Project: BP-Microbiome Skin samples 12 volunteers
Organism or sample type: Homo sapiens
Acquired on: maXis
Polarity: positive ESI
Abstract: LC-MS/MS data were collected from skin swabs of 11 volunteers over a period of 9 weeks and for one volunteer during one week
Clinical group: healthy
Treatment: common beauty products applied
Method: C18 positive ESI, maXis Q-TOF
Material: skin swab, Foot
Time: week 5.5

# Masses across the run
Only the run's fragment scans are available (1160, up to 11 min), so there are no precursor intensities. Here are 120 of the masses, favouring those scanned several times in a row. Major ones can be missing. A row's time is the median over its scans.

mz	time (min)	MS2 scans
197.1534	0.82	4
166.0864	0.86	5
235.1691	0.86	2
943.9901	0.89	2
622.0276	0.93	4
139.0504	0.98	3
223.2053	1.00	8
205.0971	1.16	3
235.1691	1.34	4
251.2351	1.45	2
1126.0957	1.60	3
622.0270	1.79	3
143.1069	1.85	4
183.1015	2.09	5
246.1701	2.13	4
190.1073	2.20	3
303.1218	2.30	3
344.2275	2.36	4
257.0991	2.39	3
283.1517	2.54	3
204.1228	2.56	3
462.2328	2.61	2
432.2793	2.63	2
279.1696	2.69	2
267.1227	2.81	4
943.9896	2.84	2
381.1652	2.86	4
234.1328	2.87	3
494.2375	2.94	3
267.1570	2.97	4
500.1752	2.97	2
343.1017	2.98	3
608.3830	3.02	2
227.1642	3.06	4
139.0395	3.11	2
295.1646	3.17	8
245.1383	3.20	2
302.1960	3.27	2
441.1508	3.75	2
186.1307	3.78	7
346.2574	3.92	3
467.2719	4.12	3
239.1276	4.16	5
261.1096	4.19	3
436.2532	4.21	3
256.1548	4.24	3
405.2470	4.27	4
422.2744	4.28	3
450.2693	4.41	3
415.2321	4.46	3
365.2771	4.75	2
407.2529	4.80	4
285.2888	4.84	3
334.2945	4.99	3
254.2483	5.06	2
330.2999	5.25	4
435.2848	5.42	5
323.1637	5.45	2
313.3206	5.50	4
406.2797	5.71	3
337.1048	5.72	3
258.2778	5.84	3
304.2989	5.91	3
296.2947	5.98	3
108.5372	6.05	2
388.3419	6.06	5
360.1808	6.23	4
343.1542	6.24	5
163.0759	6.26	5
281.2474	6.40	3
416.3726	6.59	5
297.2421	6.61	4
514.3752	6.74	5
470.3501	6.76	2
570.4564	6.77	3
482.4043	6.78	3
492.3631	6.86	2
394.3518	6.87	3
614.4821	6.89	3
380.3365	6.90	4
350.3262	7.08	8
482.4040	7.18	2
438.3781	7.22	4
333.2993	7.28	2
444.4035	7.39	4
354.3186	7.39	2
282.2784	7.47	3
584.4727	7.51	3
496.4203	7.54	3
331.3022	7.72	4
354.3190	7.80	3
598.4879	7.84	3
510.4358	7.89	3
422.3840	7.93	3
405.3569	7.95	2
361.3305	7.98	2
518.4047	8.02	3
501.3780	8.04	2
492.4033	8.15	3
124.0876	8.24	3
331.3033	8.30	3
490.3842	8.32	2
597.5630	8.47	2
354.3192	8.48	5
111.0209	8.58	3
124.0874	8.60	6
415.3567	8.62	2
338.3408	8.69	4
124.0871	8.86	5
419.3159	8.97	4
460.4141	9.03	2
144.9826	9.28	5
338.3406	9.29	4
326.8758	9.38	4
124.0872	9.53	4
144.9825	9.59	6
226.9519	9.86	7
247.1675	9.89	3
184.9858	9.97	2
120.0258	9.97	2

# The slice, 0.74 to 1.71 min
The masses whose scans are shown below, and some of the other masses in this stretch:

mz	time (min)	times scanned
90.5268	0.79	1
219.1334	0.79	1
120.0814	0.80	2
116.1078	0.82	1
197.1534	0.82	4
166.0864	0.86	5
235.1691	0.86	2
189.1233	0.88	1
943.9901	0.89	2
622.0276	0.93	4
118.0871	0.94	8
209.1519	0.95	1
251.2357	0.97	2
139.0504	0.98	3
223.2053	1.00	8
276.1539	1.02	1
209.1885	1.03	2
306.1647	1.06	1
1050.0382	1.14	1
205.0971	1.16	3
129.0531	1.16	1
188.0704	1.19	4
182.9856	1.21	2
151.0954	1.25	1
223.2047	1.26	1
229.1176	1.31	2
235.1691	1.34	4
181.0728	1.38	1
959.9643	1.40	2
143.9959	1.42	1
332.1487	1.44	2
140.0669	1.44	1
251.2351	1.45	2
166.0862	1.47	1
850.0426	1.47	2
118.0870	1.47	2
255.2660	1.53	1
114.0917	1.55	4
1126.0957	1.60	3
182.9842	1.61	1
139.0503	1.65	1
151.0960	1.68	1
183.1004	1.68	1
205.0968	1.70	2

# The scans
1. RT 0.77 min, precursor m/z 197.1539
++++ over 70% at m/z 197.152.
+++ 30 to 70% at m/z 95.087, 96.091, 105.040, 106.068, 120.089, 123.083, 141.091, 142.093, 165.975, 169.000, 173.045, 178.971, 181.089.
Tentative composition C12H21O2+. Much of the strong signal is not assigned to this ion.

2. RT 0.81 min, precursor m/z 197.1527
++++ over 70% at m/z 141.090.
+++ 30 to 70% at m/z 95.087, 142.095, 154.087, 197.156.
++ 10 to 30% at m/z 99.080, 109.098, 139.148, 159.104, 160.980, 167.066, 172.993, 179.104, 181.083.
Tentative composition C12H21O2+. A better scan would help confirm this. Much of the strong signal is not assigned to this ion.

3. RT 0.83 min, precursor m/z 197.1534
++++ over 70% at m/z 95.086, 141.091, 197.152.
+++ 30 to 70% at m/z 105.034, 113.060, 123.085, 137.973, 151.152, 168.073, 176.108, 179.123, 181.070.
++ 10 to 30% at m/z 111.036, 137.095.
Tentative composition C12H21O2+.

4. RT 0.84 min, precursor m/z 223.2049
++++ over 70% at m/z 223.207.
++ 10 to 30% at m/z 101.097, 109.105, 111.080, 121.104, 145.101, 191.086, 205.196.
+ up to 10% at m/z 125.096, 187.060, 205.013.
Tentative composition C15H27O+.

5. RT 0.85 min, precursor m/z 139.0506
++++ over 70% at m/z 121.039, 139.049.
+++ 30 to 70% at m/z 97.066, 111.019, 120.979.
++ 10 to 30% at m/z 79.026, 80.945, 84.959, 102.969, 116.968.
Likely formula C6H6N2O2 ([M+H]+, ion C6H7N2O2+).

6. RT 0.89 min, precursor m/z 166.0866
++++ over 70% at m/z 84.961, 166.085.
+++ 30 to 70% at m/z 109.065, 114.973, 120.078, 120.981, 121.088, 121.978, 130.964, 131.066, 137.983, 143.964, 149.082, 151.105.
Composition C9H12NO2+; not identified further. A better scan would help confirm this. Much of the strong signal is not assigned to this ion.

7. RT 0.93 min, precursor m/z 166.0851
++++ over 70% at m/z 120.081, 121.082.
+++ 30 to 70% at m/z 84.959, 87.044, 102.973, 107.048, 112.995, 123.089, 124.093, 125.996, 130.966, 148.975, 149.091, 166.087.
Tentative composition C9H12NO2+. A better scan would help confirm this. Much of the strong signal is not assigned to this ion.

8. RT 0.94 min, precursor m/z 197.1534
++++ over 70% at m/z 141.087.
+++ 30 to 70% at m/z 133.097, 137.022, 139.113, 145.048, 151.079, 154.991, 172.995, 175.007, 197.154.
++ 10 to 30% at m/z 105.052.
Tentative composition C12H21O2+. Much of the strong signal is not assigned to this ion.

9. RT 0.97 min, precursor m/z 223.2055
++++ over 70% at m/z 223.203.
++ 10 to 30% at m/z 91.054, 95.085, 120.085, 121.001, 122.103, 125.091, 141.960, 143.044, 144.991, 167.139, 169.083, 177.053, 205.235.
Composition C15H27O+; not identified further. A better scan would help confirm this. Much of the strong signal is not assigned to this ion.

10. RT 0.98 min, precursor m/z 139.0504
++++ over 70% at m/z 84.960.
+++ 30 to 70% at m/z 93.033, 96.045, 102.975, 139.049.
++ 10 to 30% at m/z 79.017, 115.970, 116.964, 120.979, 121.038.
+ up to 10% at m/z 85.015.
Likely formula C6H6N2O2 ([M+H]+, ion C6H7N2O2+).

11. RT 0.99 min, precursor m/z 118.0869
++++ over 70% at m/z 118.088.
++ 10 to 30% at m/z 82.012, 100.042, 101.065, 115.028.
Composition C5H12NO2+; not identified further. A better scan would help confirm this.

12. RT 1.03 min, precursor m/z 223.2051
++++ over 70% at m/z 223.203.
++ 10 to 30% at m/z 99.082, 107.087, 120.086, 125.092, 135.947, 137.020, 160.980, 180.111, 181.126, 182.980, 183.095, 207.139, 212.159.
Composition C15H27O+; not identified further. A better scan would help confirm this. Much of the strong signal is not assigned to this ion.

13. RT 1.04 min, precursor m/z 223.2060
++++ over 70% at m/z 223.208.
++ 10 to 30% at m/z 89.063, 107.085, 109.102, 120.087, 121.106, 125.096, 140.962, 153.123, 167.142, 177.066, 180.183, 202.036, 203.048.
Composition C15H27O+; not identified further.

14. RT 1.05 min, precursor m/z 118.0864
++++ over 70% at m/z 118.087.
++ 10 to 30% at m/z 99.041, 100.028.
Tentative composition C5H12NO2+. A better scan would help confirm this.

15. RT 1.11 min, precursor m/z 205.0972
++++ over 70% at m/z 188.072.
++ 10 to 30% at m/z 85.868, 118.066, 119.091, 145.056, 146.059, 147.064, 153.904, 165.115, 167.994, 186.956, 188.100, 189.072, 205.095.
Likely formula C11H12N2O2 ([M+H]+, ion C11H13N2O2+).

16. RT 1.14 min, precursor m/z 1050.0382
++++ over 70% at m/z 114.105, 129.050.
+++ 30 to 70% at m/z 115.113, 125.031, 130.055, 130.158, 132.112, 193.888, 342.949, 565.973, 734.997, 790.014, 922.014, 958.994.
Fragments with one fitting formula: 132.112 C5H14N3O+, 130.158 C8H20N+.

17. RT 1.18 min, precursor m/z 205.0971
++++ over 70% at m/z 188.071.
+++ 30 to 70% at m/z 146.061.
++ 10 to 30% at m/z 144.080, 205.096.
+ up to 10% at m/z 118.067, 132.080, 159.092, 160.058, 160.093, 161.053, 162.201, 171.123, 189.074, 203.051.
Likely Tryptophan, NC(Cc1c[nH]c2ccccc12)C(=O)O (C11H12N2O2, [M+H]+). (p = 0.87). Likely class: Indoles and derivatives. A better scan would help confirm this.
Annotated peaks:
- 205.096: C11H13N2O2+ precursor
- 188.071: C11H10NO2+ loss of NH3
- 146.061: C9H8NO+ loss of C2H5NO
- 144.080: C10H10N+ loss of CH3NO2
- 132.080: C9H10N+ (piece *Cc1c[nH]c2ccccc12)
Possible structures for C11H12N2O2 [M+H]+ (probability):
- Tryptophan, NC(Cc1c[nH]c2ccccc12)C(=O)O, p=0.87
- none of these, p=0.13

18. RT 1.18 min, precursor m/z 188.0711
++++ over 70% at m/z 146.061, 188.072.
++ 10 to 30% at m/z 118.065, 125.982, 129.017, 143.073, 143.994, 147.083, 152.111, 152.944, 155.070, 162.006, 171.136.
Comes out with scan 17, and together they fit one molecule, C11H12N2O2, as [M+H]+ there and [M+H-NH3]+ here. So this ion is probably C11H10NO2+.

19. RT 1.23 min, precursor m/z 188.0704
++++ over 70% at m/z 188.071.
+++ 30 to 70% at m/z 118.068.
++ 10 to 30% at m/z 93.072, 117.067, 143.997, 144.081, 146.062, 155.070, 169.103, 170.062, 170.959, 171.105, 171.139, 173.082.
Appears at about the same time as scan 17, and together they fit one molecule, C11H12N2O2, as [M+H]+ there and [M+H-NH3]+ here. So this ion is probably C11H10NO2+.

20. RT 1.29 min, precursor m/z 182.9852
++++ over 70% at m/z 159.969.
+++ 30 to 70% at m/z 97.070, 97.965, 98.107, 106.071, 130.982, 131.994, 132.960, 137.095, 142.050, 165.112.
Reads as inorganic or metal-containing ion. A better scan would help confirm this. (p = 0.78)

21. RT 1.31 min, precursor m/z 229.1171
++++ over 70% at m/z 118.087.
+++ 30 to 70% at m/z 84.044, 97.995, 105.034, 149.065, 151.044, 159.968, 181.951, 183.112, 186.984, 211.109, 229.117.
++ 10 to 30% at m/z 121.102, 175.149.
Composition C10H17N2O4+; not identified further. A better scan would help confirm this.

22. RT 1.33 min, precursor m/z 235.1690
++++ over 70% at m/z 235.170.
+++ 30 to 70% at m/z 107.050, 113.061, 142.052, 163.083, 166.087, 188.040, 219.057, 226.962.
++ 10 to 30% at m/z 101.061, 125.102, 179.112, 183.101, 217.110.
Tentative composition C15H23O2+. Much of the strong signal is not assigned to this ion.

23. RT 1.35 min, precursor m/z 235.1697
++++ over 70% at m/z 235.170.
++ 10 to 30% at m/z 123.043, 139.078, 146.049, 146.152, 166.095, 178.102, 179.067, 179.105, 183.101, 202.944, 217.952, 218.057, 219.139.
Likely formula C15H22O2 ([M+H]+, ion C15H23O2+).

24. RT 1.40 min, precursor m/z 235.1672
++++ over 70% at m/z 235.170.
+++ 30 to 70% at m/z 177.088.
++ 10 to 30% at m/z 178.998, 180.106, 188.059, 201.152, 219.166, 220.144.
Tentative composition C15H23O2+. A better scan would help confirm this.

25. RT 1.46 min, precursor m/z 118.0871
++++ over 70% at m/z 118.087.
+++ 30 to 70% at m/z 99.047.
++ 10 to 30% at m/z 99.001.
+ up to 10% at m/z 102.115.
Tentative composition C5H12NO2+. A better scan would help confirm this.

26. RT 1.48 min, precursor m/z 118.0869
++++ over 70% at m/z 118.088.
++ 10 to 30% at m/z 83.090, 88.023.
Composition C5H12NO2+; not identified further. A better scan would help confirm this.

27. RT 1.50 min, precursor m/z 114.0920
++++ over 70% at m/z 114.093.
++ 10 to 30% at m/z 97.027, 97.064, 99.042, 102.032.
Composition C6H12NO+; not identified further. A better scan would help confirm this.

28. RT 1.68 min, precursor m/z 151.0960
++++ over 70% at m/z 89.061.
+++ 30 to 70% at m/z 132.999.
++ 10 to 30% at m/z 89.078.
Composition C6H15O4+; not identified further. A better scan would help confirm this. Much of the strong signal is not assigned to this ion.

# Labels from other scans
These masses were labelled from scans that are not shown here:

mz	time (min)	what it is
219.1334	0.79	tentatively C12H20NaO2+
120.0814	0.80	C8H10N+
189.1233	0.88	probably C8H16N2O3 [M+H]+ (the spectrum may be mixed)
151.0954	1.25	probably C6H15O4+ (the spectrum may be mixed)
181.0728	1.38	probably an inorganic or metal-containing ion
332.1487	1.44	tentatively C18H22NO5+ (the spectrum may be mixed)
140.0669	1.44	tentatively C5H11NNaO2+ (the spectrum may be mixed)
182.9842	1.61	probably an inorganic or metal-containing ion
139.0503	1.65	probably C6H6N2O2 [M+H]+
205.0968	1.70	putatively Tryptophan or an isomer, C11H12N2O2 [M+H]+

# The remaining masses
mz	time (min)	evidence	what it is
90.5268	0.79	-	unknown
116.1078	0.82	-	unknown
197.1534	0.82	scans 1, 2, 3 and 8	tentatively C12H21O2+ (the spectrum may be mixed)
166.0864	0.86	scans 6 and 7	probably C9H12NO2+ (the spectrum may be mixed)
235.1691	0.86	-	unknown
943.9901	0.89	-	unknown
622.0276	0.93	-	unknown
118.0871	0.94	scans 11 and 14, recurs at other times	probably C5H12NO2+ (perhaps background, or a peak's tail)
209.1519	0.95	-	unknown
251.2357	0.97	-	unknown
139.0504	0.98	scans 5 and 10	probably C6H6N2O2 [M+H]+
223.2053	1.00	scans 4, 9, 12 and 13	tentatively C15H27O+
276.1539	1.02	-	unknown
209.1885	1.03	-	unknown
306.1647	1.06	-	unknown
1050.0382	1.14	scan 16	unknown
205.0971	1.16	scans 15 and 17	likely Tryptophan, C11H12N2O2 [M+H]+
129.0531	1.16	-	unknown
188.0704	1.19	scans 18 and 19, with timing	probably [M+H-NH3]+ of the molecule that gives 205.0971 (likely Tryptophan)
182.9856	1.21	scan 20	probably an inorganic or metal-containing ion
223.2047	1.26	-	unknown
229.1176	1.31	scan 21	probably C10H17N2O4+
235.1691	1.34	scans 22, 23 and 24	probably C15H22O2 [M+H]+
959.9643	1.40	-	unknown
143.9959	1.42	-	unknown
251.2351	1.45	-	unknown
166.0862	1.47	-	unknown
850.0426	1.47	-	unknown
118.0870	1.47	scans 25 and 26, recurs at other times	tentatively C5H12NO2+ (perhaps background, or a peak's tail)
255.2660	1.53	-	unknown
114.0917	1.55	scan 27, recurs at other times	probably C6H12NO+ (perhaps background, or a peak's tail)
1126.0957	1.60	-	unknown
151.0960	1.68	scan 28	probably C6H15O4+ (the spectrum may be mixed)
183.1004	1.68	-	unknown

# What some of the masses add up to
- At 1.16 min, 2 masses probably come from one molecule, likely Tryptophan (C11H12N2O2): 205.0971 [M+H]+ and 188.0704 [M+H-NH3]+.